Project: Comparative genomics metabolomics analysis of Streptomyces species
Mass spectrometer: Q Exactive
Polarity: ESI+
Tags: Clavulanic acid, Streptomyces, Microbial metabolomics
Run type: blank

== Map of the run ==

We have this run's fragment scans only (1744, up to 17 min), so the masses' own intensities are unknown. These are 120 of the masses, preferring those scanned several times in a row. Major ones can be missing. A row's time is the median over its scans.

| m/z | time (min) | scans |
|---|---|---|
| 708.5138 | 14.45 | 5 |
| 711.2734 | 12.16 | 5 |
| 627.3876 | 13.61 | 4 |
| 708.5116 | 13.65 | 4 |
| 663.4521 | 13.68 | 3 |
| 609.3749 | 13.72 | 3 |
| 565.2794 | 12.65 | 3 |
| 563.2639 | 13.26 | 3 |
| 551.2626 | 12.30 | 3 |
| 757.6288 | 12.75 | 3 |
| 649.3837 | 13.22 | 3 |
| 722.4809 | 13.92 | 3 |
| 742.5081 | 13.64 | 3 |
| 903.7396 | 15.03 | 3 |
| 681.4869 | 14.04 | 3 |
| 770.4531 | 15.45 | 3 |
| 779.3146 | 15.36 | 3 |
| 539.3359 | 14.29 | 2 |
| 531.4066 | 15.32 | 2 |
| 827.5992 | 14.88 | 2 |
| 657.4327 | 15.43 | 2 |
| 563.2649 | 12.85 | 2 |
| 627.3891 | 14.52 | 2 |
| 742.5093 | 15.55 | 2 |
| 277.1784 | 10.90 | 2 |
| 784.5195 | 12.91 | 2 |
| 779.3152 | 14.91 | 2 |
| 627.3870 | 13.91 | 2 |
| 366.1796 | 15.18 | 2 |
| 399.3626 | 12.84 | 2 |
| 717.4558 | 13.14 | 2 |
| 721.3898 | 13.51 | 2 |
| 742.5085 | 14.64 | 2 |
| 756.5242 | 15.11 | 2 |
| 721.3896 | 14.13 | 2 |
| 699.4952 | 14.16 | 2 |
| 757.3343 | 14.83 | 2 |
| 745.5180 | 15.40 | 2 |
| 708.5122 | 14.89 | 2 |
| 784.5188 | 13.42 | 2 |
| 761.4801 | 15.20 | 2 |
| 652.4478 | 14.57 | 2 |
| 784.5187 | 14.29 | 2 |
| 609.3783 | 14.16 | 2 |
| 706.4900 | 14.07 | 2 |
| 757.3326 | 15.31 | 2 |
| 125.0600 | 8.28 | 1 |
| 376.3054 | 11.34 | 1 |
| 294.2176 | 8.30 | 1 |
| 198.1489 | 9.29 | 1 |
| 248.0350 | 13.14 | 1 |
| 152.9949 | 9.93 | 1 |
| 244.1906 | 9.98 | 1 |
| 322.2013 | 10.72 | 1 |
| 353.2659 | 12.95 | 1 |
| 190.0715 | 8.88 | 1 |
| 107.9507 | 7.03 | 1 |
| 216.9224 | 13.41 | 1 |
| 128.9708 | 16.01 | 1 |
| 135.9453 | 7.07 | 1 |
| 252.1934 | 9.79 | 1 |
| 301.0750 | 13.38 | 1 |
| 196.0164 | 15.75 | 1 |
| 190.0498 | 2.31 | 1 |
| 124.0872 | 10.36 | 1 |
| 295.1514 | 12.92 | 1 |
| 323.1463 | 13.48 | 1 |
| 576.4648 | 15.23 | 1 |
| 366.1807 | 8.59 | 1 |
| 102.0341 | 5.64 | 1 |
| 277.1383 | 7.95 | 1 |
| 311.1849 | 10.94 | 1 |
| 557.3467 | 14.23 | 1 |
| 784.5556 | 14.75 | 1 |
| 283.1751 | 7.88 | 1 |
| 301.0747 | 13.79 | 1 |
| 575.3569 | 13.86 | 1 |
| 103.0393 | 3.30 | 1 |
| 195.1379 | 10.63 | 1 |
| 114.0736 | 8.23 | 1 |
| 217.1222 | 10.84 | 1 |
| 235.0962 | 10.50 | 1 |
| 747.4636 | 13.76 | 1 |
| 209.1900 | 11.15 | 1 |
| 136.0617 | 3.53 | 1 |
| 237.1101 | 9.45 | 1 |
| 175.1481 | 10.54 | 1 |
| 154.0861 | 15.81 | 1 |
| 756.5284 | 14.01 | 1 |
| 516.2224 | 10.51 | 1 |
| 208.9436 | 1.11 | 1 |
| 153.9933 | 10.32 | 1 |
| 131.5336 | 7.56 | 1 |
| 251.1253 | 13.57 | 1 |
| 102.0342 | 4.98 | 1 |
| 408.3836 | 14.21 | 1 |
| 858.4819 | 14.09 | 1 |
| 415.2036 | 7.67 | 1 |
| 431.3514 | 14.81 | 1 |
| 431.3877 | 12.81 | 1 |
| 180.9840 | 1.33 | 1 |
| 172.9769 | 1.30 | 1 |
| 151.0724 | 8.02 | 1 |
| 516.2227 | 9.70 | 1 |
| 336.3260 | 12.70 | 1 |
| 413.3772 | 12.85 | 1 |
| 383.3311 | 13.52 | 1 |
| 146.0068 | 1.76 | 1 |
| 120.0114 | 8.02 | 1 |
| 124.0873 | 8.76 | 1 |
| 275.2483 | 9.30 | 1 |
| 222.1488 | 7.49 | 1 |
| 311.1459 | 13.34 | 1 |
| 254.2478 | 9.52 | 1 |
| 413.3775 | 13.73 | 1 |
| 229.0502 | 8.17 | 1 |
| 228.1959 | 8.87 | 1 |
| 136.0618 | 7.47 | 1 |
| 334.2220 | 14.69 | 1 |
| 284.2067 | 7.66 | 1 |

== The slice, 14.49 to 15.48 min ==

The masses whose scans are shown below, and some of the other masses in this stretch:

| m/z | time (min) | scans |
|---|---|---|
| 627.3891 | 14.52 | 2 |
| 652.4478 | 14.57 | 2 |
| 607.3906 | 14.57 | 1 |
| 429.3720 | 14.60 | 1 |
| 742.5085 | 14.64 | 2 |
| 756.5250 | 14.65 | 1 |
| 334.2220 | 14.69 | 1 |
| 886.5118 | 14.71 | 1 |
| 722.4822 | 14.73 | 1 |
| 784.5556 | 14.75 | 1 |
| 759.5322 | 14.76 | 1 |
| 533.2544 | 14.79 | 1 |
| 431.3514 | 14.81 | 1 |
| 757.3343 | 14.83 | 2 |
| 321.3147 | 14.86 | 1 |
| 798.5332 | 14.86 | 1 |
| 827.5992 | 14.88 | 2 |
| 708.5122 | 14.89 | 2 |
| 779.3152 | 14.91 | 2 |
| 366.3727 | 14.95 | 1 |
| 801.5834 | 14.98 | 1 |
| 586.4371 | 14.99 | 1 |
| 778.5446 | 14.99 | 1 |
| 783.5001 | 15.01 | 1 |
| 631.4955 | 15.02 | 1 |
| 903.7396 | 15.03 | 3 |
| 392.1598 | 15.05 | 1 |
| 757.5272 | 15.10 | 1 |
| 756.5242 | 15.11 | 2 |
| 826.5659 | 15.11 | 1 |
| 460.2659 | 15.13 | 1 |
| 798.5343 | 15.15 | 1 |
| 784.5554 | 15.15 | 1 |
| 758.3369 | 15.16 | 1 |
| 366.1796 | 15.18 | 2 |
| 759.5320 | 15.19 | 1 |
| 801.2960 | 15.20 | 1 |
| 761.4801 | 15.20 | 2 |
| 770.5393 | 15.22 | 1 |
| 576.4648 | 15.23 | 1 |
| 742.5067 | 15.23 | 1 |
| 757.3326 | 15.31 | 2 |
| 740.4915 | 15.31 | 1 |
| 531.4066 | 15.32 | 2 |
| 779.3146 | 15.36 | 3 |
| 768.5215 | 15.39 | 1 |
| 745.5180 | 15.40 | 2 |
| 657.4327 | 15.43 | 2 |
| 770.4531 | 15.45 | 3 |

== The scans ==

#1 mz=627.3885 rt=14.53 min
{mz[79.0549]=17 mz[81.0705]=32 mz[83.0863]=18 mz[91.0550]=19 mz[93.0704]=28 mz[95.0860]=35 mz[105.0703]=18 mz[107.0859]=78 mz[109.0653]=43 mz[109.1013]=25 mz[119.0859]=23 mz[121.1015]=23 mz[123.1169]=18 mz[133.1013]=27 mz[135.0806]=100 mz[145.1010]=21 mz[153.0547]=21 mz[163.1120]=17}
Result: Formula C37H54O8 ([M+H]+), rings plus double bonds: 11. No structure assigned.
Peak assignments: m/z 79.0549 C6H7+; m/z 81.0705 C6H9+; m/z 83.0863 C6H11+; m/z 91.0550 C7H7+; m/z 93.0704 C7H9+; m/z 95.0860 C7H11+; m/z 105.0703 C8H9+; m/z 107.0859 C8H11+; m/z 109.0653 C7H9O+; m/z 109.1013 C8H13+; m/z 119.0859 C9H11+; m/z 121.1015 C9H13+; m/z 123.1169 C9H15+; m/z 133.1013 C10H13+; m/z 135.0806 C9H11O+; m/z 145.1010 C11H13+; m/z 153.0547 C8H9O3+; m/z 163.1120 C11H15O+

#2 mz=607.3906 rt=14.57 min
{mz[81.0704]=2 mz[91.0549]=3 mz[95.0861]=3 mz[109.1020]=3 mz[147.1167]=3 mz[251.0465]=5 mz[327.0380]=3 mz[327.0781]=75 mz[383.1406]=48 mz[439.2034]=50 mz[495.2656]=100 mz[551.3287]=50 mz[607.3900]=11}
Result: C38H56O4P+; most likely C38H55O4P as [M+H]+. No structure assigned. Confidence 0.96.
Possible structures for C38H55O4P [M+H]+ (probability): 0.15 CC(C)(C)c1ccc(OP(=O)(Oc2ccc(C(C)(C)C)cc2C(C)(C)C)Oc2ccc(C(C)(C)C)cc2C(C)(C)C)cc1 (in silico); 0.14 (2-tert-butylphenyl) bis(2,4-ditert-butylphenyl) phosphate, CC(C)(C)c1ccc(OP(=O)(Oc2ccccc2C(C)(C)C)Oc2ccc(C(C)(C)C)cc2C(C)(C)C)c(C(C)(C)C)c1; 0.71 other
Peak assignments: m/z 251.0465 C12H12O4P+; m/z 327.0781 C18H16O4P+; m/z 383.1406 C22H24O4P+; m/z 439.2034 C26H32O4P+ (loss of C12H24); m/z 495.2656 C30H40O4P+ (loss of C8H16); m/z 551.3287 C34H48O4P+ (loss of C4H8); m/z 607.3900 C38H56O4P+ precursor

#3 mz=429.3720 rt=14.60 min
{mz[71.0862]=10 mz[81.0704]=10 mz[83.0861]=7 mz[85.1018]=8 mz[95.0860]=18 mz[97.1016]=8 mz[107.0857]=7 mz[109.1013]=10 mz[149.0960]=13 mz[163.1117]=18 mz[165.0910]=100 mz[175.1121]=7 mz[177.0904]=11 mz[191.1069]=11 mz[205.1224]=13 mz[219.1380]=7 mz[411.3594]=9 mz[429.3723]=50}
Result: The ion is C29H49O2+. Confidence 1.00.
Peak assignments: m/z 71.0862 C5H11+; m/z 81.0704 C6H9+; m/z 83.0861 C6H11+; m/z 85.1018 C6H13+; m/z 95.0860 C7H11+; m/z 97.1016 C7H13+; m/z 107.0857 C8H11+; m/z 109.1013 C8H13+; m/z 149.0960 C10H13O+; m/z 163.1117 C11H15O+; m/z 165.0910 C10H13O2+; m/z 175.1121 C12H15O+; m/z 177.0904 C11H13O2+; m/z 191.1069 C12H15O2+; m/z 205.1224 C13H17O2+; m/z 219.1380 C14H19O2+; m/z 429.3723 C29H49O2+ precursor

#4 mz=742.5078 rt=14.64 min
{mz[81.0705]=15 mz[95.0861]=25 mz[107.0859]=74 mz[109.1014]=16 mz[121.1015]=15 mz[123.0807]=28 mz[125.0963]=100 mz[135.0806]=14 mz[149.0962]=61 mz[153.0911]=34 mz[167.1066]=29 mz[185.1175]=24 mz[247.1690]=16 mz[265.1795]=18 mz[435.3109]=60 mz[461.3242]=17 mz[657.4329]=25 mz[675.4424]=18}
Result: [M+NH4]+ of C40H68O11: Nigericin, COC1CC(CC2CCC(C)C(C(C)C(=O)O)O2)OC2(OC(C)(C3CCC(C)(C4OC(C5OC(O)(CO)C(C)CC5C)CC4C)O3)CC2C)C1C, or an isomer much like it. Confidence 0.92.
Possible structures for C40H68O11 [M+NH4]+ (probability): 0.19 Nigericin, COC1CC(CC2CCC(C)C(C(C)C(=O)O)O2)OC2(OC(C)(C3CCC(C)(C4OC(C5OC(O)(CO)C(C)CC5C)CC4C)O3)CC2C)C1C; 0.06 Abierixin, COC1CC(CC(O)CCC(C)C=C(C)C(=O)O)OC2(OC(C)(C3CCC(C)(C4OC(C5OC(O)(CO)C(C)CC5C)CC4C)O3)CC2C)C1C; 0.04 COC(=O)C(C)C1OC(CC2CC(O)C(C)C3(O2)OC(C)(C2CCC(C)(C4OC(C5OC(O)(CO)C(C)CC5C)CC4C)O2)CC3C)CCC1C (in silico); 0.71 other
Peak assignments: m/z 81.0705 C6H9+; m/z 95.0861 C7H11+; m/z 107.0859 C8H11+; m/z 109.1014 C8H13+; m/z 121.1015 C9H13+; m/z 123.0807 C8H11O+; m/z 125.0963 C8H13O+; m/z 135.0806 C9H11O+; m/z 149.0962 C10H13O+; m/z 153.0911 C9H13O2+; m/z 167.1066 C10H15O2+; m/z 185.1175 C10H17O3+; m/z 247.1690 C16H23O2+; m/z 265.1795 C16H25O3+; m/z 435.3109 C26H43O5+

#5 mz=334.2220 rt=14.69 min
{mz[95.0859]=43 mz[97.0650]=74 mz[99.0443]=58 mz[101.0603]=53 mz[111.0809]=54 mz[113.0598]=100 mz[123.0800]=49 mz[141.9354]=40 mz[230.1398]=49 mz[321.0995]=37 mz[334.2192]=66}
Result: The ion is C16H32NO6+. Confidence 0.94.
Peak assignments: m/z 95.0859 C7H11+; m/z 97.0650 C6H9O+; m/z 99.0443 C5H7O2+; m/z 101.0603 C5H9O2+; m/z 111.0809 C7H11O+; m/z 113.0598 C6H9O2+; m/z 123.0800 C8H11O+; m/z 230.1398 C11H20NO4+ (loss of C5H12O2); m/z 334.2192 C16H32NO6+ precursor

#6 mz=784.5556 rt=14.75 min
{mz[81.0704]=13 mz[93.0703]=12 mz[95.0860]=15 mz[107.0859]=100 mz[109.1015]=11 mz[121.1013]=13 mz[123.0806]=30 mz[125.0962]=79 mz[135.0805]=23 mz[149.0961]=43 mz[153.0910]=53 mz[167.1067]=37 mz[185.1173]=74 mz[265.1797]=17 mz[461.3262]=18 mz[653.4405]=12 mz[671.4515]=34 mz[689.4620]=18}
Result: C43H78NO11+; most likely C43H74O11 as [M+NH4]+. No structure assigned. Confidence 0.94.
Peak assignments: m/z 81.0704 C6H9+; m/z 93.0703 C7H9+; m/z 95.0860 C7H11+; m/z 107.0859 C8H11+; m/z 109.1015 C8H13+; m/z 121.1013 C9H13+; m/z 123.0806 C8H11O+; m/z 125.0962 C8H13O+; m/z 135.0805 C9H11O+; m/z 149.0961 C10H13O+; m/z 153.0910 C9H13O2+; m/z 167.1067 C10H15O2+; m/z 185.1173 C10H17O3+; m/z 265.1797 C16H25O3+; m/z 461.3262 C28H45O5+; m/z 671.4515 C40H63O8+; m/z 689.4620 C40H65O9+

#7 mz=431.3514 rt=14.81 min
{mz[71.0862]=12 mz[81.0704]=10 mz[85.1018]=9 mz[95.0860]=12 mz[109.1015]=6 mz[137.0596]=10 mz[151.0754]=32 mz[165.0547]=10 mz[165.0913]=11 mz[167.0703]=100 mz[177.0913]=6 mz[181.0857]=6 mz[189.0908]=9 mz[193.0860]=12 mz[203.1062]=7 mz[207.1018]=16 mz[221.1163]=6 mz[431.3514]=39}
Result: The ion is C28H47O3+. Confidence 0.99.
Peak assignments: m/z 71.0862 C5H11+; m/z 81.0704 C6H9+; m/z 85.1018 C6H13+; m/z 95.0860 C7H11+; m/z 109.1015 C8H13+; m/z 137.0596 C8H9O2+; m/z 151.0754 C9H11O2+; m/z 165.0547 C9H9O3+; m/z 165.0913 C10H13O2+; m/z 167.0703 C9H11O3+; m/z 177.0913 C11H13O2+; m/z 181.0857 C10H13O3+; m/z 189.0908 C12H13O2+; m/z 193.0860 C11H13O3+; m/z 203.1062 C13H15O2+; m/z 207.1018 C12H15O3+; m/z 431.3514 C28H47O3+ precursor

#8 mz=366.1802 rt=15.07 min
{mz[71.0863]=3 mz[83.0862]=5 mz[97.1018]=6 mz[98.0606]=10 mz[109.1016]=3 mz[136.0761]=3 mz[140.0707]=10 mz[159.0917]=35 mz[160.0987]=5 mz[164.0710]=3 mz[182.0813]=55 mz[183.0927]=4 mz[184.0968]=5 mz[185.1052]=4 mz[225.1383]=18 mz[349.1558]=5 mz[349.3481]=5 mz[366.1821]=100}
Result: Candidate ion formulas, none certain: C13H28N5O5S+, score 0.70. The first would be C13H27N5O5S as [M+H]+. Under C13H28N5O5S+: peaks explained: 349.1558 C13H25N4O5S+, 225.1383 C7H21N4O2S+, 184.0968 C9H14NO3+, 183.0927 C12H11N2+, 182.0813 C9H12NO3+, 164.0710 C9H10NO2+, 159.0917 C10H11N2+, 140.0707 C7H10NO2+, 136.0761 C8H10NO+, 109.1016 C8H13+, 98.0606 C5H8NO+, 97.1018 C7H13+, 83.0862 C6H11+, 71.0863 C5H11+.

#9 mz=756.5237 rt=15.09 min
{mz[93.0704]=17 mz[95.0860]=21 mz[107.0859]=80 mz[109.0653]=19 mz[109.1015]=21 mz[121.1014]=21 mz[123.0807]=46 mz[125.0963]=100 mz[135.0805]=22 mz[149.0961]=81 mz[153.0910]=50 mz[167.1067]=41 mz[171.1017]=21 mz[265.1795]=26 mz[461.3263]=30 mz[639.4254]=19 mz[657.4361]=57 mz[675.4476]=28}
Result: Tentatively COCC1(O)OC(C2CC(C)C(C3(C)CCC(C4(C)CC(C)C5(OC(CC6CCC(C)C(C(C)C(=O)O)O6)CC(OC)C5C)O4)O3)O2)C(C)CC1C or a related isomer (C41H70O11, [M+NH4]+). Confidence 0.52.
Peak assignments: m/z 93.0704 C7H9+; m/z 95.0860 C7H11+; m/z 107.0859 C8H11+; m/z 109.0653 C7H9O+; m/z 109.1015 C8H13+; m/z 121.1014 C9H13+; m/z 123.0807 C8H11O+; m/z 125.0963 C8H13O+; m/z 135.0805 C9H11O+; m/z 149.0961 C10H13O+; m/z 153.0910 C9H13O2+; m/z 167.1067 C10H15O2+; m/z 171.1017 C9H15O3+; m/z 265.1795 C16H25O3+; m/z 461.3263 C28H45O5+; m/z 639.4254 C39H59O7+; m/z 657.4361 C39H61O8+; m/z 675.4476 C39H63O9+

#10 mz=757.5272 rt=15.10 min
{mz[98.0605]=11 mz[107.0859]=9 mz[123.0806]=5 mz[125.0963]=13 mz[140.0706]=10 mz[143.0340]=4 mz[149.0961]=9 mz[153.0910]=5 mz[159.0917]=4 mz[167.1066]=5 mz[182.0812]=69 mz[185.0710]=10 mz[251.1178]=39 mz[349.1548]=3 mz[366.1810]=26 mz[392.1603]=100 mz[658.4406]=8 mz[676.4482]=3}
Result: Best ion formula, uncertain: C41H74NO11+. What was isolated is the M+1 isotope of that ion.

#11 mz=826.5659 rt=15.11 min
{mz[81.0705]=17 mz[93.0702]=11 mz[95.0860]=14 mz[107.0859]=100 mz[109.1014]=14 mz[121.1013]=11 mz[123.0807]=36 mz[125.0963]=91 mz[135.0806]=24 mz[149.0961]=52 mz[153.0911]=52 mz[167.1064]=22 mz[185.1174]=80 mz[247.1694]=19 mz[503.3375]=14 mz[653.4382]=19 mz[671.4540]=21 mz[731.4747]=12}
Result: Tentatively COC1CC(CC2CCC(C)C(C(C)C(=O)O)O2)OC2(OC(C)(C3CCC(C)(C4OC(C5OC(COC(=O)C(C)C)(OC)C(C)CC5C)CC4C)O3)CC2C)C1C or a related isomer (C45H76O12, [M+NH4]+). Confidence 0.51.
Possible structures for C45H76O12 [M+NH4]+ (probability): 0.18 COC1CC(CC2CCC(C)C(C(C)C(=O)O)O2)OC2(OC(C)(C3CCC(C)(C4OC(C5OC(COC(=O)C(C)C)(OC)C(C)CC5C)CC4C)O3)CC2C)C1C; 0.03 COC(=O)C(C)C1OC(CC2CC(OC)C(C)C3(O2)OC(C)(C2CCC(C)(C4OC(C5OC(O)(COC(=O)C(C)C)C(C)CC5C)CC4C)O2)CC3C)CCC1C (in silico); 0.79 other
Peak assignments: m/z 81.0705 C6H9+; m/z 93.0702 C7H9+; m/z 95.0860 C7H11+; m/z 107.0859 C8H11+; m/z 109.1014 C8H13+; m/z 121.1013 C9H13+; m/z 123.0807 C8H11O+; m/z 125.0963 C8H13O+; m/z 135.0806 C9H11O+; m/z 149.0961 C10H13O+; m/z 153.0911 C9H13O2+; m/z 167.1064 C10H15O2+; m/z 185.1174 C10H17O3+; m/z 247.1694 C16H23O2+; m/z 503.3375 C30H47O6+; m/z 731.4747 C42H67O10+

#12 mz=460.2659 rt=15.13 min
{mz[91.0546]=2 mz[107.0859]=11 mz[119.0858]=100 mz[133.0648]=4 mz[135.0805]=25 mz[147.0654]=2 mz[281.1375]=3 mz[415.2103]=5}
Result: Low-mass fragments fit 135.0805 C9H11O+, 119.0858 C9H11+, 107.0859 C8H11+. Candidate ion formulas, none certain: C19H43NO9P+, score 0.08.

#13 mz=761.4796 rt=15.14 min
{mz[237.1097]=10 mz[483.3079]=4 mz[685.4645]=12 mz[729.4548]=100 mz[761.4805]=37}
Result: Tentatively COC1CC(CC2CCC(C)C(C(C)C(=O)O)O2)OC2(OC(C)(C3CCC(C)(C4OC(C5OC(CO)(OC)C(C)CC5C)CC4C)O3)CC2C)C1C or a related isomer (C41H70O11, [M+Na]+). Confidence 0.51.
Possible structures for C41H70O11 [M+Na]+ (probability): 0.09 COC1CC(CC2CCC(C)C(C(C)C(=O)O)O2)OC2(OC(C)(C3CCC(C)(C4OC(C5OC(CO)(OC)C(C)CC5C)CC4C)O3)CC2C)C1C; 0.04 COC1CC(CC2CCC(C)C(C(C)C(=O)O)O2)OC2(OC(C)(C3CCC(C)(C4OC(C5OC(OC)(OC)C(C)CC5C)CC4C)O3)CC2C)C1C (in silico); 0.87 other
Peak assignments: m/z 237.1097 C11H18NaO4+; m/z 685.4645 C39H66NaO8+ (loss of C2H4O3); m/z 729.4548 C40H66NaO10+ (loss of CH4O); m/z 761.4805 C41H70NaO11+ precursor

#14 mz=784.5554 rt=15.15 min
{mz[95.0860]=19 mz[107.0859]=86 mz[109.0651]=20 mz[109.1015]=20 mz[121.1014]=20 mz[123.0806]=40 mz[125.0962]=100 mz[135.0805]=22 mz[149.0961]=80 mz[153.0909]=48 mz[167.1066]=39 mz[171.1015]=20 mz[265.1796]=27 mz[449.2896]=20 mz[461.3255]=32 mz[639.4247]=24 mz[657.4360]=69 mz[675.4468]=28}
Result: C43H78NO11+; most likely C43H74O11 as [M+NH4]+. No structure assigned. Confidence 0.91.
Peak assignments: m/z 95.0860 C7H11+; m/z 107.0859 C8H11+; m/z 109.0651 C7H9O+; m/z 109.1015 C8H13+; m/z 121.1014 C9H13+; m/z 123.0806 C8H11O+; m/z 125.0962 C8H13O+; m/z 135.0805 C9H11O+; m/z 149.0961 C10H13O+; m/z 153.0909 C9H13O2+; m/z 167.1066 C10H15O2+; m/z 171.1015 C9H15O3+; m/z 265.1796 C16H25O3+; m/z 449.2896 C26H41O6+

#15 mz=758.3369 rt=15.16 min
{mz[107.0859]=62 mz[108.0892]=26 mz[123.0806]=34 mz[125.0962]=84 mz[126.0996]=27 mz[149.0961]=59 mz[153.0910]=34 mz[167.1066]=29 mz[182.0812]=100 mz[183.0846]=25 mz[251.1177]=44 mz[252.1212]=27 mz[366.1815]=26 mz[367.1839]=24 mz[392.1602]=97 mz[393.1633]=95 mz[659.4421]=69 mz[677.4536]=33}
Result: Low-mass fragments fit 149.0961 C10H13O+, 125.0962 C8H13O+, 123.0806 C8H11O+, 107.0859 C8H11+.

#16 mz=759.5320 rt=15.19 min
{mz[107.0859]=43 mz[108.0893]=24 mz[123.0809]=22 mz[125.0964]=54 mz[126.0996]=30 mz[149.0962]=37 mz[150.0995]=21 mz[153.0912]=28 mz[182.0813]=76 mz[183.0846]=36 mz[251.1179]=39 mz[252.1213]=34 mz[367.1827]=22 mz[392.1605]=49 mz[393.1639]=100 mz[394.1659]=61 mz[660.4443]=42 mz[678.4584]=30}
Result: Low-mass fragments fit 149.0962 C10H13O+, 125.0964 C8H13O+, 123.0809 C8H11O+, 107.0859 C8H11+.

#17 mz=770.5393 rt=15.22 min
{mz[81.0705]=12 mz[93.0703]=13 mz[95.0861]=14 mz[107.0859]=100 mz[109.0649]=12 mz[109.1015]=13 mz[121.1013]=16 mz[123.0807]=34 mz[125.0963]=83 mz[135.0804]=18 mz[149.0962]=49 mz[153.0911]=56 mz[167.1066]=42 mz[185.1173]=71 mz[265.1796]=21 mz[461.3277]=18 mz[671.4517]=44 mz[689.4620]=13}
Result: C42H76NO11+; most likely C42H72O11 as [M+NH4]+. No structure assigned. Confidence 0.98.
Peak assignments: m/z 81.0705 C6H9+; m/z 93.0703 C7H9+; m/z 95.0861 C7H11+; m/z 107.0859 C8H11+; m/z 109.0649 C7H9O+; m/z 109.1015 C8H13+; m/z 121.1013 C9H13+; m/z 123.0807 C8H11O+; m/z 125.0963 C8H13O+; m/z 135.0804 C9H11O+; m/z 149.0962 C10H13O+; m/z 153.0911 C9H13O2+; m/z 167.1066 C10H15O2+; m/z 185.1173 C10H17O3+; m/z 265.1796 C16H25O3+; m/z 461.3277 C28H45O5+; m/z 671.4517 C40H63O8+; m/z 689.4620 C40H65O9+

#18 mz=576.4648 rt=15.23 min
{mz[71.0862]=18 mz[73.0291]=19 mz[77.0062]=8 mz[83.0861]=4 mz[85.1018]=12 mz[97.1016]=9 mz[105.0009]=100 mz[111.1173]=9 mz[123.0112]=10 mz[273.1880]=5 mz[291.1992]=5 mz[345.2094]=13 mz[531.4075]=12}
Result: C32H66NO5S+; most likely C32H62O5S as [M+NH4]+. No structure assigned. Confidence 0.89.
Possible structures for C32H62O5S [M+NH4]+ (probability): 0.20 CCCCCCCCCCCCCCOC(=O)CCS(=O)CCC(=O)OCCCCCCCCCCCC (in silico); 0.80 other
Peak assignments: m/z 71.0862 C5H11+; m/z 73.0291 C3H5O2+; m/z 77.0062 C2H5OS+; m/z 83.0861 C6H11+; m/z 85.1018 C6H13+; m/z 97.1016 C7H13+; m/z 105.0009 C3H5O2S+; m/z 111.1173 C8H15+; m/z 123.0112 C3H7O3S+; m/z 273.1880 C15H29O2S+; m/z 291.1992 C15H31O3S+; m/z 531.4075 C30H59O5S+ (loss of C2H7N)

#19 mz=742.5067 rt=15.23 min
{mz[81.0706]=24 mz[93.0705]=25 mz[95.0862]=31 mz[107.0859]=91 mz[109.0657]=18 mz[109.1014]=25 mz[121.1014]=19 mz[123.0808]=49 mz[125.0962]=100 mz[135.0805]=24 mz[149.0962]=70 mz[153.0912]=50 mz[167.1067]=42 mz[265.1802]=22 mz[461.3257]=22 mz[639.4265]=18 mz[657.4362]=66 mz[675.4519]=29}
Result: [M+NH4]+ of C40H68O11; best candidate, uncertain: Nigericin, COC1CC(CC2CCC(C)C(C(C)C(=O)O)O2)OC2(OC(C)(C3CCC(C)(C4OC(C5OC(O)(CO)C(C)CC5C)CC4C)O3)CC2C)C1C. Confidence 0.53.
Possible structures for C40H68O11 [M+NH4]+ (probability): 0.53 Nigericin, COC1CC(CC2CCC(C)C(C(C)C(=O)O)O2)OC2(OC(C)(C3CCC(C)(C4OC(C5OC(O)(CO)C(C)CC5C)CC4C)O3)CC2C)C1C; 0.12 Abierixin, COC1CC(CC(O)CCC(C)C=C(C)C(=O)O)OC2(OC(C)(C3CCC(C)(C4OC(C5OC(O)(CO)C(C)CC5C)CC4C)O3)CC2C)C1C; 0.04 CC1CC(C)C(O)(CO)OC1C1CC(C)C(C2(C)CCC(C3(C)CC(C)C4(OC(CC5CCC(C)C(C(C)C(=O)O)O5)CC(CO)C4C)O3)O2)O1; 0.31 other
Peak assignments: m/z 81.0706 C6H9+; m/z 93.0705 C7H9+; m/z 95.0862 C7H11+; m/z 107.0859 C8H11+; m/z 109.0657 C7H9O+; m/z 109.1014 C8H13+; m/z 121.1014 C9H13+; m/z 123.0808 C8H11O+; m/z 125.0962 C8H13O+; m/z 135.0805 C9H11O+; m/z 149.0962 C10H13O+; m/z 153.0912 C9H13O2+; m/z 167.1067 C10H15O2+; m/z 265.1802 C16H25O3+; m/z 639.4265 C39H59O7+; m/z 657.4362 C39H61O8+

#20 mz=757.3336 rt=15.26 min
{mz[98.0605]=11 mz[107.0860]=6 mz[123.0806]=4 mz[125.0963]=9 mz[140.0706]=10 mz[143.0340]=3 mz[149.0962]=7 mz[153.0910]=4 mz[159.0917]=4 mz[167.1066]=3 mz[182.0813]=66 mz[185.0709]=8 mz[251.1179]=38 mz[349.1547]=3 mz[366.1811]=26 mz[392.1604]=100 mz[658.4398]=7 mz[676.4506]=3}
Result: Low-mass fragments fit 149.0962 C10H13O+, 140.0706 C7H10NO2+, 125.0963 C8H13O+, 107.0860 C8H11+, 98.0605 C5H8NO+. Candidate ion formulas, none certain: C30H53N4O18+, score 0.08.

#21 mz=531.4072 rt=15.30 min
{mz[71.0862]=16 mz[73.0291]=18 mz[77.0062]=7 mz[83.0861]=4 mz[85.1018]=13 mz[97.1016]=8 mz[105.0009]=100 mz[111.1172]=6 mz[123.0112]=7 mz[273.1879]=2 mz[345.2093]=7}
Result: C30H58O5S, [M+H]+: CCCCCCCCCCCCOC(=O)CCSCCC(=O)OCCCCCCC(O)CCCCC or an isomer (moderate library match). Chain, branch and double-bond positions are not determined.
Peak assignments: m/z 71.0862 C5H11+; m/z 73.0291 C3H5O2+; m/z 77.0062 C2H5OS+; m/z 83.0861 C6H11+; m/z 85.1018 C6H13+; m/z 97.1016 C7H13+; m/z 105.0009 C3H5O2S+; m/z 111.1172 C8H15+; m/z 123.0112 C3H7O3S+; m/z 273.1879 C15H29O2S+; m/z 345.2093 C18H33O4S+ (loss of C12H26O)

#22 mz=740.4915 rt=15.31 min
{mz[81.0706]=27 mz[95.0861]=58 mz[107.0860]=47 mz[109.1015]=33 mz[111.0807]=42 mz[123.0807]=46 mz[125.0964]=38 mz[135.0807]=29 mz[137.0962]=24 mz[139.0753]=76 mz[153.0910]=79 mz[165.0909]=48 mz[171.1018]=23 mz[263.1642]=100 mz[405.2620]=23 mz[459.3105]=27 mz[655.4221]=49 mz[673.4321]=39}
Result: C40H70NO11+; most likely C40H66O11 as [M+NH4]+. No structure assigned. Confidence 0.89.
Peak assignments: m/z 81.0706 C6H9+; m/z 95.0861 C7H11+; m/z 107.0860 C8H11+; m/z 109.1015 C8H13+; m/z 111.0807 C7H11O+; m/z 123.0807 C8H11O+; m/z 125.0964 C8H13O+; m/z 135.0807 C9H11O+; m/z 137.0962 C9H13O+; m/z 139.0753 C8H11O2+; m/z 153.0910 C9H13O2+; m/z 165.0909 C10H13O2+; m/z 171.1018 C9H15O3+; m/z 263.1642 C16H23O3+; m/z 459.3105 C28H43O5+; m/z 655.4221 C39H59O8+; m/z 673.4321 C39H61O9+

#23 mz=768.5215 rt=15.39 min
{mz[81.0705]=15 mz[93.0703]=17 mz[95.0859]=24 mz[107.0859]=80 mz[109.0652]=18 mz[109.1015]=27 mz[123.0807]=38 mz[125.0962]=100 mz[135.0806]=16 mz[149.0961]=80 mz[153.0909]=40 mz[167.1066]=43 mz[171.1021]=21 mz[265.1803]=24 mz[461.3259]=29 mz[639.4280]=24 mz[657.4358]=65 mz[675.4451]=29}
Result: Low-mass fragments fit 171.1021 C9H15O3+, 149.0961 C10H13O+, 135.0806 C9H11O+, 125.0962 C8H13O+, 123.0807 C8H11O+, 109.1015 C8H13+, 109.0652 C7H9O+, 107.0859 C8H11+, 95.0859 C7H11+, 93.0703 C7H9+, 81.0705 C6H9+.

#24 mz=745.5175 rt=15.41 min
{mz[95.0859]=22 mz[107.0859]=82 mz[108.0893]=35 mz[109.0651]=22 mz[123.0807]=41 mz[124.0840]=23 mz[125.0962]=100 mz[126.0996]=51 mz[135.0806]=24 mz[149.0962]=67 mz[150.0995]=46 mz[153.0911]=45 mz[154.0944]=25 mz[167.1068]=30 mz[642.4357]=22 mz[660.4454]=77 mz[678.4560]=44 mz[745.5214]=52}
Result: Best ion formula, uncertain: C39H73N2O11+. This ion alone may not settle the call. Confidence 0.64.
Peak assignments: m/z 95.0859 C7H11+; m/z 107.0859 C8H11+; m/z 109.0651 C7H9O+; m/z 123.0807 C8H11O+; m/z 125.0962 C8H13O+; m/z 135.0806 C9H11O+; m/z 149.0962 C10H13O+; m/z 153.0911 C9H13O2+; m/z 167.1068 C10H15O2+; m/z 642.4357 C35H62O10+•; m/z 660.4454 C35H64O11+•; m/z 745.5214 C39H73N2O11+ precursor

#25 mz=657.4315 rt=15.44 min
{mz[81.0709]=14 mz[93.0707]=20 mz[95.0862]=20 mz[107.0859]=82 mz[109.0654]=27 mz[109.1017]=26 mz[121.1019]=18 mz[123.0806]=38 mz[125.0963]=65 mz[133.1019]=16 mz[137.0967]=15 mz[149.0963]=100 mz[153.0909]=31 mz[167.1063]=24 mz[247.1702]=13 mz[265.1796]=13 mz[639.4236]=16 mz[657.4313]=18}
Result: Neutral losses: H2O to 639.4236. Low-mass fragments fit 149.0963 C10H13O+, 137.0967 C9H13O+, 133.1019 C10H13+, 125.0963 C8H13O+, 123.0806 C8H11O+, 121.1019 C9H13+, 109.1017 C8H13+, 109.0654 C7H9O+, 107.0859 C8H11+.

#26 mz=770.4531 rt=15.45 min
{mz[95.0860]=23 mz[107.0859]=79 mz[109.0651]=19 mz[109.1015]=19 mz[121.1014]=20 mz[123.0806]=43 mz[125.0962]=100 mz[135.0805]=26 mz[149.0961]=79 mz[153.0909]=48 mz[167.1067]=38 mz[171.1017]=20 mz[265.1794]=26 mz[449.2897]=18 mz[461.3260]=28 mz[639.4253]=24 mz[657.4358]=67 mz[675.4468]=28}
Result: Low-mass fragments fit 171.1017 C9H15O3+, 149.0961 C10H13O+, 135.0805 C9H11O+, 125.0962 C8H13O+, 123.0806 C8H11O+, 121.1014 C9H13+, 109.1015 C8H13+, 109.0651 C7H9O+, 107.0859 C8H11+, 95.0860 C7H11+.

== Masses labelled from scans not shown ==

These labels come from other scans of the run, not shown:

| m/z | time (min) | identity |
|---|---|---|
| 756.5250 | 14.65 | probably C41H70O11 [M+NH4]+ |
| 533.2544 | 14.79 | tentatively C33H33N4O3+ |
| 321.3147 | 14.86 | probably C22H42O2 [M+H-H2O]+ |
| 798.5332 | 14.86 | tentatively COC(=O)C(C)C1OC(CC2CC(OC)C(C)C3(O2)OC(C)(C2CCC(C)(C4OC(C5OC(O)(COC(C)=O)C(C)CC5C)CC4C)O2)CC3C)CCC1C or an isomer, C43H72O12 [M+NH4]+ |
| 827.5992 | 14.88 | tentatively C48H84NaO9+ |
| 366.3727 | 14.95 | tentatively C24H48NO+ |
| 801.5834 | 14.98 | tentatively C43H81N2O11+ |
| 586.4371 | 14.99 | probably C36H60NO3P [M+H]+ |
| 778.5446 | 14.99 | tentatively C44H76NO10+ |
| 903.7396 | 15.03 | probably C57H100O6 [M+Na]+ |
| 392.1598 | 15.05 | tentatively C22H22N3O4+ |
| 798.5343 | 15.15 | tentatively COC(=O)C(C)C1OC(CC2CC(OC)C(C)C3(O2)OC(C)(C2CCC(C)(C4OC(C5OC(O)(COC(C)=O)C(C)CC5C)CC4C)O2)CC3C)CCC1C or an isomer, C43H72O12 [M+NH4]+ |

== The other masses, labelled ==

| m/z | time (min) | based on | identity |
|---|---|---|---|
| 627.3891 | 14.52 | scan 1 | probably C37H54O8 [M+H]+ |
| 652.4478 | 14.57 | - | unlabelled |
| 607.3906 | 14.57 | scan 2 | probably C38H55O4P [M+H]+ |
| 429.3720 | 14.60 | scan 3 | C29H49O2+ |
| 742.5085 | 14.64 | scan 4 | Nigericin or an isomer, C40H68O11 [M+NH4]+ |
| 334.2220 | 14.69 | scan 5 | C16H32NO6+ |
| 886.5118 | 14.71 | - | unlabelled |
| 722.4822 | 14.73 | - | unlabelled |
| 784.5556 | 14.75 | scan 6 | probably C43H74O11 [M+NH4]+ |
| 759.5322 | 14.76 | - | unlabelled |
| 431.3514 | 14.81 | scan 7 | C28H47O3+ |
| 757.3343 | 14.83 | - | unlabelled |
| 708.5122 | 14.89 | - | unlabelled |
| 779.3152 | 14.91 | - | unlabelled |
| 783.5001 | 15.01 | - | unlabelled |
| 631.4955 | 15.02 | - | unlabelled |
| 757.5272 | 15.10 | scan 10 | perhaps an isotope peak of C41H74NO11+ |
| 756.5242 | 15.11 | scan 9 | tentatively COCC1(O)OC(C2CC(C)C(C3(C)CCC(C4(C)CC(C)C5(OC(CC6CCC(C)C(C(C)C(=O)O)O6)CC(OC)C5C)O4)O3)O2)C(C)CC1C or an isomer, C41H70O11 [M+NH4]+ |
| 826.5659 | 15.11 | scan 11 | tentatively COC1CC(CC2CCC(C)C(C(C)C(=O)O)O2)OC2(OC(C)(C3CCC(C)(C4OC(C5OC(COC(=O)C(C)C)(OC)C(C)CC5C)CC4C)O3)CC2C)C1C or an isomer, C45H76O12 [M+NH4]+ |
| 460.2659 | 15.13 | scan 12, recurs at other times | unlabelled (perhaps background, or a peak's tail) |
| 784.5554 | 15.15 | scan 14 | probably C43H74O11 [M+NH4]+ |
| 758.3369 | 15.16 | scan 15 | unlabelled |
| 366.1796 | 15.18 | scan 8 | unlabelled |
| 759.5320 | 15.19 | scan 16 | unlabelled |
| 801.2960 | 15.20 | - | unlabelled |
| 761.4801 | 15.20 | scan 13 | tentatively COC1CC(CC2CCC(C)C(C(C)C(=O)O)O2)OC2(OC(C)(C3CCC(C)(C4OC(C5OC(CO)(OC)C(C)CC5C)CC4C)O3)CC2C)C1C or an isomer, C41H70O11 [M+Na]+ |
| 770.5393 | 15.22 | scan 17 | probably C42H72O11 [M+NH4]+ |
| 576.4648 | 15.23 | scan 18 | probably C32H62O5S [M+NH4]+ |
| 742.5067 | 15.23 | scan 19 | tentatively Nigericin, C40H68O11 [M+NH4]+ |
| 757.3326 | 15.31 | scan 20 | unlabelled |
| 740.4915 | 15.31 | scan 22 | probably C40H66O11 [M+NH4]+ |
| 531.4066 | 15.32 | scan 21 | tentatively CCCCCCCCCCCCOC(=O)CCSCCC(=O)OCCCCCCC(O)CCCCC or an isomer, C30H58O5S [M+H]+, usually a lab contaminant |
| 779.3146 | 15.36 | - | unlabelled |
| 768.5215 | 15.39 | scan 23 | unlabelled |
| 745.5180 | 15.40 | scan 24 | tentatively C39H73N2O11+ |
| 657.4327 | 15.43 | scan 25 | unlabelled |
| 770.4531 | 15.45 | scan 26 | unlabelled |